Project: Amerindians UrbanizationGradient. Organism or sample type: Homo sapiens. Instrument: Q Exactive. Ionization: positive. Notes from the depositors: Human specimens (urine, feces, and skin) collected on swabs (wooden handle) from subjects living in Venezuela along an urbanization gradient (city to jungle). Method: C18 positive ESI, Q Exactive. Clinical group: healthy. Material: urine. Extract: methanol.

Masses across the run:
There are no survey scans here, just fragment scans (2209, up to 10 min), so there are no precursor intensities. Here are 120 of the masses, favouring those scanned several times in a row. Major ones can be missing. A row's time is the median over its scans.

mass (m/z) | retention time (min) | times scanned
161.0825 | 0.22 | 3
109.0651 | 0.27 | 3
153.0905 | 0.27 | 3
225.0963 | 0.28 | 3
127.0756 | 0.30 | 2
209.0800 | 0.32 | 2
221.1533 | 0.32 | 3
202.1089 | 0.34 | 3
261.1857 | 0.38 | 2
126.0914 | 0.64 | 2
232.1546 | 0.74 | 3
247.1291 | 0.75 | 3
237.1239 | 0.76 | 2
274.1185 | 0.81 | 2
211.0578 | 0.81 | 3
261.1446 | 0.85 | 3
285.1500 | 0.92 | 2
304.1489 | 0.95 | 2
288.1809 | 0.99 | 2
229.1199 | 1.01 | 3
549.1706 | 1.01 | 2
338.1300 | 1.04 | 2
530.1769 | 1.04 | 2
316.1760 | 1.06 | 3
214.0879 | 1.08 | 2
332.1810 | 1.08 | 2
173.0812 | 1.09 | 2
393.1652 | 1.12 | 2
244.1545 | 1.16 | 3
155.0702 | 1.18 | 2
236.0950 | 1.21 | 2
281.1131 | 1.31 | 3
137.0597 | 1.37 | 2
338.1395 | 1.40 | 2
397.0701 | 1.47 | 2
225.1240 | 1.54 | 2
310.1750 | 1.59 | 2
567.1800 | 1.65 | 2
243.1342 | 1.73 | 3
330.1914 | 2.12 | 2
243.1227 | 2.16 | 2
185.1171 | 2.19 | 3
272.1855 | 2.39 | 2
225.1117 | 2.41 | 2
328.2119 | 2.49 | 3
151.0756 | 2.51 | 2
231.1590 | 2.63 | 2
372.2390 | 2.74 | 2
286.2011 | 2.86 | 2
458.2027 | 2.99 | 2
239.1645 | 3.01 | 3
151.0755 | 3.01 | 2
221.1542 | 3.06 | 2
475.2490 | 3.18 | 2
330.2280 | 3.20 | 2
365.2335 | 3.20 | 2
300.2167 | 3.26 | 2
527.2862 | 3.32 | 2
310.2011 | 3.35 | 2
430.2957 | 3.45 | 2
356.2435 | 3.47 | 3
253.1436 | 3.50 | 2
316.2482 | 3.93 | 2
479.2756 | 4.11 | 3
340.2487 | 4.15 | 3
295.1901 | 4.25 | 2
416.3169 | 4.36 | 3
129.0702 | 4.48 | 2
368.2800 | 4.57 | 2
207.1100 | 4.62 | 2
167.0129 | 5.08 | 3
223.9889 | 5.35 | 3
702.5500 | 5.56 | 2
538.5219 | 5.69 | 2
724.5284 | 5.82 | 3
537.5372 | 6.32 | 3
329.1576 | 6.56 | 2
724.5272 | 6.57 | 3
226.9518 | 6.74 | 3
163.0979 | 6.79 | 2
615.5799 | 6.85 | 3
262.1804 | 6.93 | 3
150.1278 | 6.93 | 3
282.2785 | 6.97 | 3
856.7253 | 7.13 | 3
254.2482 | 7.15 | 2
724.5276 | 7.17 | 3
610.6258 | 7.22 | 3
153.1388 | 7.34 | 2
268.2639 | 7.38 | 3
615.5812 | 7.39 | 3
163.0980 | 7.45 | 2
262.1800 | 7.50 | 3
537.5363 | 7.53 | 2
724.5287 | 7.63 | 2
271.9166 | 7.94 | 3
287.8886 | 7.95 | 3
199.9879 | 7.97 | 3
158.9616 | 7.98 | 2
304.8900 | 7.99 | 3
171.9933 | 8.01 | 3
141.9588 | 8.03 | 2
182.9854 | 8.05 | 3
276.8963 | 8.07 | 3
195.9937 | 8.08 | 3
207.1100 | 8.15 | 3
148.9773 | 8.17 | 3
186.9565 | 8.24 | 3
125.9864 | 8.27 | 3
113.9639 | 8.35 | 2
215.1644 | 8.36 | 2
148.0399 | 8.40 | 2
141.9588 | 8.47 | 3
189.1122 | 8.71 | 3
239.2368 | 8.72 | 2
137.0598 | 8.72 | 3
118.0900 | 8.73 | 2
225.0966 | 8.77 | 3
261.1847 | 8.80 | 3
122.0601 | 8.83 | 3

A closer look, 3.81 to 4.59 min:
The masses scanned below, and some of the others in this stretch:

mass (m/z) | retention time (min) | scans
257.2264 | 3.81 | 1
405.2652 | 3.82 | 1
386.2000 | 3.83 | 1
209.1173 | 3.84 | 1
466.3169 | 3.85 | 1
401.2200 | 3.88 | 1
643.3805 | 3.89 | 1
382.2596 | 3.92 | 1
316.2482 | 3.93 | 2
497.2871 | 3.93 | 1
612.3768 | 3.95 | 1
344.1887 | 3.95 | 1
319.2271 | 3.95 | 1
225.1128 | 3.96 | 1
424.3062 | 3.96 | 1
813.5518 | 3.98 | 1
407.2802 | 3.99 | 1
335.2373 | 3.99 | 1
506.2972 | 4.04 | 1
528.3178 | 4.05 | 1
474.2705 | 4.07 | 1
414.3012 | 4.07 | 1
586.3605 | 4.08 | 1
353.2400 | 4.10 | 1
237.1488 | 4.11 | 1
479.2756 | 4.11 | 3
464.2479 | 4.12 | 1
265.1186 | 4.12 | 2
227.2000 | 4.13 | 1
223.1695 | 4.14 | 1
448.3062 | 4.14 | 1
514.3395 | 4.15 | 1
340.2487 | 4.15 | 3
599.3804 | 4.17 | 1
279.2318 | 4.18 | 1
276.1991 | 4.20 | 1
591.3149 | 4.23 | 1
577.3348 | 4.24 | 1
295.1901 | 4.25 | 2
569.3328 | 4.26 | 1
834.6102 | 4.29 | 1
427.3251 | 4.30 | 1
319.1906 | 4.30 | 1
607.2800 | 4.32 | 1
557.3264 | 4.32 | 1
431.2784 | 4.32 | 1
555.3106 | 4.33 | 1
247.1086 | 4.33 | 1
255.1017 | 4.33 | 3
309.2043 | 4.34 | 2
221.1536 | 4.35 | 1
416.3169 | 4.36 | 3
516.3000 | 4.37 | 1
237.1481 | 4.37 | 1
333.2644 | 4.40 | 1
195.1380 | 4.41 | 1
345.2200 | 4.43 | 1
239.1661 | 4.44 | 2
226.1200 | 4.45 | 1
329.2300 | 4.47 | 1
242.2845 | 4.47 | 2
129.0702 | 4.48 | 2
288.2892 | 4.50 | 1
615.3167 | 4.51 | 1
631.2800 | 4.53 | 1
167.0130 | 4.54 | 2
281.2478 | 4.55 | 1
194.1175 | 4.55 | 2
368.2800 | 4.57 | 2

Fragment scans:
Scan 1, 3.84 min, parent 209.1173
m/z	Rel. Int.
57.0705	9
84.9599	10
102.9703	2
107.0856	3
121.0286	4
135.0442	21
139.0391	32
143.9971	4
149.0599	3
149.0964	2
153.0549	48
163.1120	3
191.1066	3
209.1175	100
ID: Composition C12H17O3+; not identified further.
Peaks:
m/z 209.1175 C12H17O3+ (precursor)
m/z 191.1066 C12H15O2+ (loss of H2O)
m/z 163.1120 C11H15O+ (loss of CH2O2)
m/z 153.0549 C8H9O3+ (loss of C4H8)
m/z 149.0964 C10H13O+ (loss of C2H4O2)
m/z 149.0599 C9H9O2+ (loss of C3H8O)
m/z 139.0391 C7H7O3+ (loss of C5H10)
m/z 135.0442 C8H7O2+ (loss of C4H10O)
m/z 121.0286 C7H5O2+ (loss of C5H12O)
m/z 107.0856 C8H11+ (loss of C4H6O3)
m/z 57.0705 C4H9+ (loss of C8H8O3)

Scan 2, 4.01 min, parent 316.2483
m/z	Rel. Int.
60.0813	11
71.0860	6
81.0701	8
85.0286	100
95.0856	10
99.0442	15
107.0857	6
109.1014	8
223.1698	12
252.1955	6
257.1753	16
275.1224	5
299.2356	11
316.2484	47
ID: CAR 10:0, C17H33NO4, [M+H]+; acylcarnitine by its class-specific fragments.
Peaks:
m/z 316.2484 C17H34NO4+ (precursor)
m/z 257.1753 C14H25O4+ (loss of C3H9N)
m/z 252.1955 C15H26NO2+
m/z 223.1698 C14H23O2+
m/z 109.1014 C8H13+
m/z 107.0857 C8H11+
m/z 99.0442 C5H7O2+
m/z 95.0856 C7H11+
m/z 85.0286 C4H5O2+
m/z 81.0701 C6H9+
m/z 71.0860 C5H11+
m/z 60.0813 C3H10N+

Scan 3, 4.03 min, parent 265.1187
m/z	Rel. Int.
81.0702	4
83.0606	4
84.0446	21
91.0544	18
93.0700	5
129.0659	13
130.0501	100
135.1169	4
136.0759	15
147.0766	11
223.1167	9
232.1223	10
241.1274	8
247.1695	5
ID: Tentative: Phenylacetylglutamine (C13H16N2O4, [M+H]+), NC(=O)CCC(NC(=O)Cc1ccccc1)C(=O)O, or a close isomer. Class: Carboxylic acids and derivatives.
Peaks:
m/z 147.0766 C5H11N2O3+ (loss of C8H6O)
m/z 136.0759 C8H10NO+ (loss of C5H7NO3)
m/z 130.0501 C5H8NO3+ (loss of C8H9NO)
m/z 129.0659 C5H9N2O2+ (loss of C8H8O2)
m/z 91.0544 C7H7+ (loss of C6H10N2O4)
m/z 84.0446 C4H6NO+ (loss of C9H11NO3)
m/z 83.0606 C4H7N2+ (loss of C9H10O4)

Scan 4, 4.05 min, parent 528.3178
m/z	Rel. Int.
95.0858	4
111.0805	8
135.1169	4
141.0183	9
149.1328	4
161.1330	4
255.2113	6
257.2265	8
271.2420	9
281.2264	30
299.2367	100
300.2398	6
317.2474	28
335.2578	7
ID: C27H46NO9+; most likely C27H42O9 as [M+NH4]+. No structure assigned. Likely class: Steroids and steroid derivatives.
Peaks:
m/z 335.2578 C21H35O3+ (loss of C6H11NO6)
m/z 317.2474 C21H33O2+
m/z 299.2367 C21H31O+
m/z 281.2264 C21H29+
m/z 271.2420 C20H31+
m/z 257.2265 C19H29+
m/z 255.2113 C19H27+
m/z 149.1328 C11H17+
m/z 141.0183 C6H5O4+
m/z 111.0805 C7H11O+

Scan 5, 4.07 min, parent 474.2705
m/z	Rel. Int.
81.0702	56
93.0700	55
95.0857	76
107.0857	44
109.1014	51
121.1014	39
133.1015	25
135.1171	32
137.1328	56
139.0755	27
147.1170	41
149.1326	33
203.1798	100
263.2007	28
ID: C23H40NO9+; most likely C23H36O9 as [M+NH4]+. No structure assigned. Likely class: Prenol lipids.
Peaks:
m/z 263.2007 C17H27O2+
m/z 203.1798 C15H23+
m/z 149.1326 C11H17+
m/z 147.1170 C11H15+
m/z 139.0755 C8H11O2+
m/z 137.1328 C10H17+
m/z 135.1171 C10H15+
m/z 133.1015 C10H13+
m/z 121.1014 C9H13+
m/z 109.1014 C8H13+
m/z 107.0857 C8H11+
m/z 95.0857 C7H11+
m/z 93.0700 C7H9+
m/z 81.0702 C6H9+

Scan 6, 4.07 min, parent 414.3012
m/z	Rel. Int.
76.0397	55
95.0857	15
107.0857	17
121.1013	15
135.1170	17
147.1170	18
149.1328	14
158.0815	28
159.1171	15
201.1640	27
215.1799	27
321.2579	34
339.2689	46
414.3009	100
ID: Composition C26H40NO3+; not identified further. Likely class: Steroids and steroid derivatives.
Peaks:
m/z 414.3009 C26H40NO3+ (precursor)
m/z 339.2689 C24H35O+ (loss of C2H5NO2)
m/z 321.2579 C24H33+ (loss of C2H7NO3)
m/z 215.1799 C16H23+ (loss of C10H17NO3)
m/z 201.1640 C15H21+
m/z 159.1171 C12H15+
m/z 158.0815 C7H12NO3+
m/z 149.1328 C11H17+
m/z 147.1170 C11H15+
m/z 135.1170 C10H15+
m/z 121.1013 C9H13+
m/z 107.0857 C8H11+
m/z 95.0857 C7H11+
m/z 76.0397 C2H6NO2+

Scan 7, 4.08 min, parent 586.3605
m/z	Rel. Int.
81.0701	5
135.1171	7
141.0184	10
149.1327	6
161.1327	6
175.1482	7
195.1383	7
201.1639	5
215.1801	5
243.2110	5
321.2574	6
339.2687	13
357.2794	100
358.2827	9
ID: C30H52NO10+; most likely C30H48O10 as [M+NH4]+. No structure assigned. Likely class: Steroids and steroid derivatives.
Ranked candidates for C30H48O10 [M+NH4]+:
CC(CCC(=O)O)C1CCC2C3C(O)CC4CC(OC5OC(C(=O)O)C(O)C(O)C5O)CCC4(C)C3CCC12C, p=14%
chenodeoxycholoyl-24-O-(beta-glucuronate), CC(CCC(=O)OC1OC(C(=O)O)C(O)C(O)C1O)C1CCC2C3C(O)CC4CC(O)CCC4(C)C3CCC12C, p=11%
hyodeoxycholate 6-O-(beta-glucuronate), CC(CCC(=O)O)C1CCC2C3CC(OC4OC(C(=O)O)C(O)C(O)C4O)C4CC(O)CCC4(C)C3CCC12C, p=6%
deoxycholic acid 3-glucuronide, CC(CCC(=O)O)C1CCC2C3CCC4CC(OC5OC(C(=O)O)C(O)C(O)C5O)CCC4(C)C3CC(O)C12C, p=5%
something else, p=64%
Peaks:
m/z 357.2794 C24H37O2+
m/z 321.2574 C24H33+
m/z 243.2110 C18H27+
m/z 215.1801 C16H23+
m/z 201.1639 C15H21+
m/z 195.1383 C12H19O2+
m/z 175.1482 C13H19+
m/z 161.1327 C12H17+
m/z 149.1327 C11H17+
m/z 141.0184 C6H5O4+
m/z 135.1171 C10H15+
m/z 81.0701 C6H9+

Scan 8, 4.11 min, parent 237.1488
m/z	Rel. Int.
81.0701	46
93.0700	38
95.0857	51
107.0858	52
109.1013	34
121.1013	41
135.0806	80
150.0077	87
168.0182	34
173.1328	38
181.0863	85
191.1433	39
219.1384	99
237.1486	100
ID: Composition C14H21O3+; not identified further.
Peaks:
m/z 237.1486 C14H21O3+ (precursor)
m/z 219.1384 C14H19O2+ (loss of H2O)
m/z 191.1433 C13H19O+ (loss of CH2O2)
m/z 181.0863 C10H13O3+ (loss of C4H8)
m/z 173.1328 C13H17+ (loss of CH2O2 + H2O)
m/z 135.0806 C9H11O+ (loss of C5H10O2)
m/z 121.1013 C9H13+ (loss of C5H8O3)
m/z 109.1013 C8H13+ (loss of C6H8O3)
m/z 107.0858 C8H11+ (loss of C6H10O3)
m/z 95.0857 C7H11+ (loss of C7H10O3)
m/z 93.0700 C7H9+ (loss of C7H12O3)
m/z 81.0701 C6H9+ (loss of C8H12O3)

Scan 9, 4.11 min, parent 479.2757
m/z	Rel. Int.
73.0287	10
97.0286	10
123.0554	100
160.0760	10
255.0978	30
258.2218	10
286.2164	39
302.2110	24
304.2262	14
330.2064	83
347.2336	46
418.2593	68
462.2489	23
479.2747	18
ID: Composition C25H39N2O7+; not identified further.
Peaks:
m/z 479.2747 C25H39N2O7+ (precursor)
m/z 462.2489 C25H36NO7+ (loss of NH3)
m/z 418.2593 C24H36NO5+ (loss of CH3NO2)
m/z 347.2336 C20H31N2O3+ (loss of C5H8O4)
m/z 330.2064 C20H28NO3+ (loss of C5H11NO4)
m/z 304.2262 C19H30NO2+ (loss of C6H9NO5)
m/z 302.2110 C19H28NO2+ (loss of C6H11NO5)
m/z 286.2164 C19H28NO+ (loss of C6H11NO6)
m/z 258.2218 C18H28N+
m/z 255.0978 C11H15N2O5+
m/z 160.0760 C10H10NO+
m/z 123.0554 C6H7N2O+
m/z 97.0286 C5H5O2+
m/z 73.0287 C3H5O2+

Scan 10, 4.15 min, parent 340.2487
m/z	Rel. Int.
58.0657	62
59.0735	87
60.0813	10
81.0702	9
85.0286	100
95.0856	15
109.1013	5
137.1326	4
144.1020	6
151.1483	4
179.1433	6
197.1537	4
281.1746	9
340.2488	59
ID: Lipid: CAR 12:2 (C19H33NO4, [M+H]+). The chain is known only by its carbons and double bonds.
Peaks:
m/z 340.2488 C19H34NO4+ (precursor)
m/z 281.1746 C16H25O4+ (loss of C3H9N)
m/z 197.1537 C12H21O2+ (loss of C7H13NO2)
m/z 179.1433 C12H19O+ (loss of C7H15NO3)
m/z 151.1483 C11H19+ (loss of C8H15NO4)
m/z 144.1020 C7H14NO2+ (loss of C12H20O2)
m/z 137.1326 C10H17+
m/z 109.1013 C8H13+
m/z 95.0856 C7H11+
m/z 85.0286 C4H5O2+
m/z 81.0702 C6H9+
m/z 60.0813 C3H10N+
m/z 58.0657 C3H8N+

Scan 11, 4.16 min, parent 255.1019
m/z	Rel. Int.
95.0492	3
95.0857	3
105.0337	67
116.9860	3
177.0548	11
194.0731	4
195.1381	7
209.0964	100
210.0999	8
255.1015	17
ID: C16H14O3, [M+H]+: Ketoprofen or an isomer (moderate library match). CC(C(=O)O)c1cccc(C(=O)c2ccccc2)c1. (Benzenoids > Benzene and substituted derivatives).
Peaks:
m/z 255.1015 C16H15O3+ (precursor)
m/z 209.0964 C15H13O+ (loss of CH2O2)
m/z 177.0548 C10H9O3+ (loss of C6H6)
m/z 105.0337 C7H5O+ (loss of C9H10O2)

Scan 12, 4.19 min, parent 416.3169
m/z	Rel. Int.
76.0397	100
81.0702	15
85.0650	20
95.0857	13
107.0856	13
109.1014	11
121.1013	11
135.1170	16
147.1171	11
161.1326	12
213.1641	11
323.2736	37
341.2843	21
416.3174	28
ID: Composition C26H42NO3+; not identified further. Likely class: Steroids and steroid derivatives.
Peaks:
m/z 416.3174 C26H42NO3+ (precursor)
m/z 341.2843 C24H37O+ (loss of C2H5NO2)
m/z 323.2736 C24H35+ (loss of C2H7NO3)
m/z 213.1641 C16H21+
m/z 161.1326 C12H17+
m/z 147.1171 C11H15+
m/z 135.1170 C10H15+
m/z 121.1013 C9H13+
m/z 109.1014 C8H13+
m/z 107.0856 C8H11+
m/z 95.0857 C7H11+
m/z 85.0650 C5H9O+
m/z 81.0702 C6H9+
m/z 76.0397 C2H6NO2+

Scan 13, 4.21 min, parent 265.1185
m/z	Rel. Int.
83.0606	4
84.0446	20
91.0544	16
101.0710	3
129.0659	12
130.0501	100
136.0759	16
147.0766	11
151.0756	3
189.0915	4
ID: Putatively Phenylacetylglutamine (C13H16N2O4, [M+H]+): O=C(O)C(CCC(N)=O)NC(=O)Cc1ccccc1. (Organic acids and derivatives > Carboxylic acids and derivatives).
Peaks:
m/z 147.0766 C5H11N2O3+ (loss of C8H6O)
m/z 136.0759 C8H10NO+ (loss of C5H7NO3)
m/z 130.0501 C5H8NO3+ (loss of C8H9NO)
m/z 129.0659 C5H9N2O2+ (loss of C8H8O2)
m/z 101.0710 C4H9N2O+ (loss of C9H8O3)
m/z 91.0544 C7H7+ benzyl/tropylium
m/z 84.0446 C4H6NO+ (loss of C9H11NO3)
m/z 83.0606 C4H7N2+ (loss of C9H10O4)

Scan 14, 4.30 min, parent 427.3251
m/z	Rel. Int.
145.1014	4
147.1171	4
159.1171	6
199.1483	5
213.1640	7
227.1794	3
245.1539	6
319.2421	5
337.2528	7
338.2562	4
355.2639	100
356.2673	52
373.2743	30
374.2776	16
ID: Tentatively Muricholic acid, CC(CCC(=O)O)C1CCC2C3C(O)C(O)C4CC(O)CCC4(C)C3CCC12C (C24H40O5, [M+NH4]+). Likely class: Steroids and steroid derivatives. The selected precursor is its M+1 isotope peak.

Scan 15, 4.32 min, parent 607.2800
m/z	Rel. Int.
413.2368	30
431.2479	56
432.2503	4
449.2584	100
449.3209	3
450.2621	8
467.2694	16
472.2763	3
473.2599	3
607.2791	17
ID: Mass differences fit C6H8O6 to 431.2479. Candidate ion formulas, none certain: C28H47O12S+ 0.10.

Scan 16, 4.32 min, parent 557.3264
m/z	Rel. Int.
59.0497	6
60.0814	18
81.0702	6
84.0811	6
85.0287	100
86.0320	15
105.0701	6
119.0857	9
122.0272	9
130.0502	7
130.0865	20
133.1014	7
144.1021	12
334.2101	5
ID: Small ions: 144.1021 C7H14NO2+, 133.1014 C10H13+, 130.0865 C6H12NO2+, 130.0502 C5H8NO3+, 119.0857 C9H11+, 105.0701 C8H9+, 85.0287 C4H5O2+, 84.0811 C5H10N+, 81.0702 C6H9+, 60.0814 C3H10N+, 59.0497 C3H7O+. Candidate ion formulas, none certain: C28H49N2O7S+ 0.20.

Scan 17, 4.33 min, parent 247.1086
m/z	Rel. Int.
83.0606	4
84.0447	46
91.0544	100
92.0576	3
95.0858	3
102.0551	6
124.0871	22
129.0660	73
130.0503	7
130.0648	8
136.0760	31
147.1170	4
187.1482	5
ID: [M+H]+ of Antineoplaston A10 (C13H14N2O3); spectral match. O=C1CCC(NC(=O)Cc2ccccc2)C(=O)N1. Class: Organic acids and derivatives / Carboxylic acids and derivatives.
Peaks:
m/z 136.0760 C8H10NO+ (loss of C5H5NO2)
m/z 129.0660 C5H9N2O2+ (loss of C8H6O)
m/z 91.0544 C7H7+ benzyl/tropylium
m/z 84.0447 C4H6NO+ (loss of C9H9NO2)
m/z 83.0606 C4H7N2+ (loss of C9H8O3)

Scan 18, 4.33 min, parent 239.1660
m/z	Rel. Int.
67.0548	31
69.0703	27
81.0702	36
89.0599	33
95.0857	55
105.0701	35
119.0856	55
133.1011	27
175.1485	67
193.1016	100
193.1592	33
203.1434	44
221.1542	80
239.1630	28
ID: Composition C14H23O3+; not identified further.
Peaks:
m/z 239.1630 C14H23O3+ (precursor)
m/z 221.1542 C14H21O2+ (loss of H2O)
m/z 203.1434 C14H19O+ (loss of 2 H2O)
m/z 193.1592 C13H21O+ (loss of CH2O2)
m/z 175.1485 C13H19+ (loss of CH2O2 + H2O)
m/z 133.1011 C10H13+ (loss of C4H10O3)
m/z 119.0856 C9H11+ (loss of C5H12O3)
m/z 105.0701 C8H9+ (loss of C6H14O3)
m/z 95.0857 C7H11+ (loss of C7H12O3)
m/z 81.0702 C6H9+ (loss of C8H14O3)
m/z 69.0703 C5H9+ (loss of C9H14O3)
m/z 67.0548 C5H7+ (loss of C9H16O3)

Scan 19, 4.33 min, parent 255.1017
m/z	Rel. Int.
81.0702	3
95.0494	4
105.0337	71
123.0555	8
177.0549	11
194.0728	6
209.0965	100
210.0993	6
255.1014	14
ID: [M+H]+, C16H14O3, c1(C(C)C(=O)O)cccc(C(=O)c2ccccc2)c1, Ketoprofen [level 2]. Belongs to Benzenoids / Benzene and substituted derivatives.
Peaks:
m/z 255.1014 C16H15O3+ (precursor)
m/z 209.0965 C15H13O+ (loss of CH2O2)
m/z 177.0549 C10H9O3+ (loss of C6H6)
m/z 105.0337 C7H5O+ benzoyl

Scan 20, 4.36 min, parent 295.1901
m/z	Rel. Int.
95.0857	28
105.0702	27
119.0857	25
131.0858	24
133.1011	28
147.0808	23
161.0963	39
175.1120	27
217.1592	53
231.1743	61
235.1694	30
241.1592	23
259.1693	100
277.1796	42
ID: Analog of PGB1 (CCCCCC(O)C=CC1=C(CCCCCCC(=O)O)C(=O)CC1); mass difference -42.0470, -C3H6. That gives C17H26O4 ([M+H]+). The formula is firmer than the structure.
Peaks:
m/z 277.1796 C17H25O3+ (loss of H2O)
m/z 259.1693 C17H23O2+ (loss of 2 H2O)
m/z 241.1592 C17H21O+ (loss of 3 H2O)
m/z 235.1694 C15H23O2+ (loss of C2H4O2)
m/z 231.1743 C16H23O+ (loss of CH2O2 + H2O)
m/z 217.1592 C15H21O+ (loss of C2H6O3)
m/z 175.1120 C12H15O+ (loss of C5H12O3)
m/z 161.0963 C11H13O+ (loss of C6H14O3)
m/z 147.0808 C10H11O+ (loss of C7H16O3)
m/z 133.1011 C10H13+ (loss of C7H14O4)
m/z 131.0858 C10H11+ (loss of C7H16O4)
m/z 119.0857 C9H11+ (loss of C8H16O4)
m/z 105.0702 C8H9+ (loss of C9H18O4)
m/z 95.0857 C7H11+

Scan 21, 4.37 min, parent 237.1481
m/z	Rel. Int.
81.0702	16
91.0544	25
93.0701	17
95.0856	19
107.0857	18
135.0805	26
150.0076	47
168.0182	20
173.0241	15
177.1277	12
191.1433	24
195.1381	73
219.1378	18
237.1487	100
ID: Composition C14H21O3+; not identified further.
Peaks:
m/z 237.1487 C14H21O3+ (precursor)
m/z 219.1378 C14H19O2+ (loss of H2O)
m/z 195.1381 C12H19O2+ (loss of C2H2O)
m/z 191.1433 C13H19O+ (loss of CH2O2)
m/z 177.1277 C12H17O+ (loss of C2H4O2)
m/z 135.0805 C9H11O+ (loss of C5H10O2)
m/z 107.0857 C8H11+ (loss of C6H10O3)
m/z 95.0856 C7H11+ (loss of C7H10O3)
m/z 93.0701 C7H9+ (loss of C7H12O3)
m/z 91.0544 C7H7+ (loss of C7H14O3)
m/z 81.0702 C6H9+ (loss of C8H12O3)

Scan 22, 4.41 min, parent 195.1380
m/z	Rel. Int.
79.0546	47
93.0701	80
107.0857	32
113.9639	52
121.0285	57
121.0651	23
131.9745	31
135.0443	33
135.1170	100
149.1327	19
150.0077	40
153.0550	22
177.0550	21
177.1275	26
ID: Composition C12H19O2+; not identified further.
Peaks:
m/z 177.1275 C12H17O+ (loss of H2O)
m/z 149.1327 C11H17+ (loss of CH2O2)
m/z 135.1170 C10H15+ (loss of C2H4O2)
m/z 121.0651 C8H9O+ (loss of C4H10O)
m/z 107.0857 C8H11+ (loss of C4H8O2)
m/z 93.0701 C7H9+ (loss of C5H10O2)
m/z 79.0546 C6H7+ (loss of C6H12O2)

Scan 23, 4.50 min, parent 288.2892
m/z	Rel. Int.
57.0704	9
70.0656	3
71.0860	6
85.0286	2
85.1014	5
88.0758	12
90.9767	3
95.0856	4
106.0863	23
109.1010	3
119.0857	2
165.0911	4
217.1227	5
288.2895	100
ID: Best ion formula, uncertain: C17H38NO2+.
Peaks:
m/z 288.2895 C17H38NO2+ (precursor)
m/z 109.1010 C8H13+
m/z 106.0863 C4H12NO2+ (loss of C13H26)
m/z 95.0856 C7H11+
m/z 88.0758 C4H10NO+
m/z 85.1014 C6H13+
m/z 71.0860 C5H11+
m/z 70.0656 C4H8N+
m/z 57.0704 C4H9+

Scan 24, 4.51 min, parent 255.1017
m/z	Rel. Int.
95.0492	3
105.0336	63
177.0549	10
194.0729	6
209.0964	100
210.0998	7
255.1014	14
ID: Level 2: Ketoprofen | C16H14O3 | [M+H]+ | CC(C(=O)O)c1cccc(C(=O)c2ccccc2)c1. Compound class: Benzenoids / Benzene and substituted derivatives.
Peaks:
m/z 255.1014 C16H15O3+ (precursor)
m/z 209.0964 C15H13O+ (loss of CH2O2)
m/z 177.0549 C10H9O3+ (loss of C6H6)
m/z 105.0336 C7H5O+ benzoyl

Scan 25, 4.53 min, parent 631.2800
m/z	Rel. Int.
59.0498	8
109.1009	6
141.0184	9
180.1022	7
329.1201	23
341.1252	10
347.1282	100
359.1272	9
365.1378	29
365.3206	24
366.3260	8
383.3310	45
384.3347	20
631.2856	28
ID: Small ions: 109.1009 C8H13+, 59.0498 C3H7O+.

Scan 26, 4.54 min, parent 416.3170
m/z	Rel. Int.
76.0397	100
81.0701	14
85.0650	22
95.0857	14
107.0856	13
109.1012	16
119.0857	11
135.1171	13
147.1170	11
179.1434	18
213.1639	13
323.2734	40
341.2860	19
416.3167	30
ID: Composition C26H42NO3+; not identified further. Likely class: Steroids and steroid derivatives.
Peaks:
m/z 416.3167 C26H42NO3+ (precursor)
m/z 341.2860 C24H37O+ (loss of C2H5NO2)
m/z 323.2734 C24H35+ (loss of C2H7NO3)
m/z 213.1639 C16H21+
m/z 179.1434 C12H19O+
m/z 147.1170 C11H15+
m/z 135.1171 C10H15+
m/z 119.0857 C9H11+
m/z 109.1012 C8H13+
m/z 107.0856 C8H11+
m/z 95.0857 C7H11+
m/z 85.0650 C5H9O+
m/z 81.0701 C6H9+
m/z 76.0397 C2H6NO2+

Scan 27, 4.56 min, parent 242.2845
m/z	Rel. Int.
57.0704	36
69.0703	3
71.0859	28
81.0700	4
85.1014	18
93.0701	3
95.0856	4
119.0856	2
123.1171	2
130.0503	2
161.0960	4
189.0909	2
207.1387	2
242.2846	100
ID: Composition C16H36N+; not identified further. Likely class: Organonitrogen compounds.
Peaks:
m/z 242.2846 C16H36N+ (precursor)
m/z 85.1014 C6H13+ (loss of C10H23N)
m/z 71.0859 C5H11+ (loss of C11H25N)
m/z 69.0703 C5H9+
m/z 57.0704 C4H9+ (loss of C12H27N)

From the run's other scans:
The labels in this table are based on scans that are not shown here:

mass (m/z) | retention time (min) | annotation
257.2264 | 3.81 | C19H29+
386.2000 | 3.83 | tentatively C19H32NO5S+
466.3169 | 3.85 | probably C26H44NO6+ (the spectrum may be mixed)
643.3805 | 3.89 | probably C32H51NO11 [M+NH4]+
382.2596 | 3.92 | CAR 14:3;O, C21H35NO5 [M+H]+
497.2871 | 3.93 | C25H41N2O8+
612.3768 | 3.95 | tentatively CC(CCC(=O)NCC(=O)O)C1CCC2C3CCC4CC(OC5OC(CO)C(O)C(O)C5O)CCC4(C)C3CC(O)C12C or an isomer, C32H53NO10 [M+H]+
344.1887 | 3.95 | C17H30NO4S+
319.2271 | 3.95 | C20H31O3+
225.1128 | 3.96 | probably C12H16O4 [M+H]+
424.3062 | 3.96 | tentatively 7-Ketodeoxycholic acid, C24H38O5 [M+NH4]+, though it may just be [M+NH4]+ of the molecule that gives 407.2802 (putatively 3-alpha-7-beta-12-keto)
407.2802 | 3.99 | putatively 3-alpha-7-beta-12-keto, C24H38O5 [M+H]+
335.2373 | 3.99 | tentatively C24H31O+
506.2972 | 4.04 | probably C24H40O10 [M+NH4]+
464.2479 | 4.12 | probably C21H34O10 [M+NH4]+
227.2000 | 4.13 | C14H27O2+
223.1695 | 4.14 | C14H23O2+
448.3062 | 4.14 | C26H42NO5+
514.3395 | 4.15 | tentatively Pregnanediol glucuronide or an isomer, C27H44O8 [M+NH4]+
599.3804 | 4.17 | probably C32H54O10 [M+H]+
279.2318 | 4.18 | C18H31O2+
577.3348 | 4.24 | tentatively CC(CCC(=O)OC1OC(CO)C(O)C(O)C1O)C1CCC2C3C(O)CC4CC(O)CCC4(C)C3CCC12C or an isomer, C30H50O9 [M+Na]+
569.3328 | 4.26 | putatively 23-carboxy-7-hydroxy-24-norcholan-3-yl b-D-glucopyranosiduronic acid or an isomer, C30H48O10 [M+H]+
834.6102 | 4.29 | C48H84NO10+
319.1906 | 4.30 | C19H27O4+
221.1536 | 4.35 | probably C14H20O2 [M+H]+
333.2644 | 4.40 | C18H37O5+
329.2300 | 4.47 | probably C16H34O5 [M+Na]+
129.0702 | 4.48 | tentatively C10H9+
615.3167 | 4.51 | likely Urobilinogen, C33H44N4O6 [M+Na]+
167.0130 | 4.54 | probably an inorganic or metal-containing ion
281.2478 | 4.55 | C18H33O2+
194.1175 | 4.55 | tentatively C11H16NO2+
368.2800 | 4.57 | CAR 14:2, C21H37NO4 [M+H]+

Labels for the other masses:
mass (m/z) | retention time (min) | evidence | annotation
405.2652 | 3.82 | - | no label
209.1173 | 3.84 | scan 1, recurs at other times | C12H17O3+ (perhaps background, or a peak's tail)
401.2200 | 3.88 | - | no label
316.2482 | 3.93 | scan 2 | CAR 10:0, C17H33NO4 [M+H]+
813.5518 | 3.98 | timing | probably [2M+H]+ of the molecule that gives 407.2802 (putatively 3-alpha-7-beta-12-keto)
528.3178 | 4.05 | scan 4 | probably C27H42O9 [M+NH4]+
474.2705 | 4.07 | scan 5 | probably C23H36O9 [M+NH4]+
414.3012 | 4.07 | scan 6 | C26H40NO3+
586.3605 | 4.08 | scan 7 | probably C30H48O10 [M+NH4]+
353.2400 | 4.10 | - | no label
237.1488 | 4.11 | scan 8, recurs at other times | C14H21O3+ (perhaps background, or a peak's tail)
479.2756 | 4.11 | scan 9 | C25H39N2O7+
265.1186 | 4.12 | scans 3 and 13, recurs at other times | putatively Phenylacetylglutamine, C13H16N2O4 [M+H]+ (perhaps background, or a peak's tail)
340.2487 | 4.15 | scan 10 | CAR 12:2, C19H33NO4 [M+H]+
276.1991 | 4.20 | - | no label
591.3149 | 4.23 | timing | probably [M+Na]+ of the molecule that gives 569.3328 (C30H48O10)
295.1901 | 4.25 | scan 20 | probably C17H26O4 [M+H]+
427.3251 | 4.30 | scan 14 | perhaps an isotope peak of C24H44NO5+
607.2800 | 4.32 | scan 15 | no label
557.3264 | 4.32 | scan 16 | no label
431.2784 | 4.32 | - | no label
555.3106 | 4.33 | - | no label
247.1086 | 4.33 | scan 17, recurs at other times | putatively Antineoplaston A10, C13H14N2O3 [M+H]+ (perhaps background, or a peak's tail)
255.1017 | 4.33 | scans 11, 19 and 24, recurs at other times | putatively Ketoprofen, C16H14O3 [M+H]+ (perhaps background, or a peak's tail)
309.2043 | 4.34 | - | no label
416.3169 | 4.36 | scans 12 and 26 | C26H42NO3+
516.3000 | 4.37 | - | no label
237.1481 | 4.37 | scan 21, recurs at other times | C14H21O3+ (perhaps background, or a peak's tail)
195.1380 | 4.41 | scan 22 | C12H19O2+
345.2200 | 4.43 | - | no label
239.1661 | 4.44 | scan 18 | C14H23O3+
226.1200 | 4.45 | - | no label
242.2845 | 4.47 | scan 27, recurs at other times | C16H36N+ (perhaps background, or a peak's tail)
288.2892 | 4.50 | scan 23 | tentatively C17H38NO2+
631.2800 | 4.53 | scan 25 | no label

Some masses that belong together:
- At 3.99 min, 2 masses probably come from one molecule, putatively 3-alpha-7-beta-12-keto (C24H38O5): 407.2802 [M+H]+ and 813.5518 [2M+H]+.
- At 4.26 min, 2 masses probably come from one molecule, putatively 23-carboxy-7-hydroxy-24-norcholan-3-yl b-D-glucopyranosiduronic acid or an isomer (C30H48O10): 569.3328 [M+H]+ and 591.3149 [M+Na]+.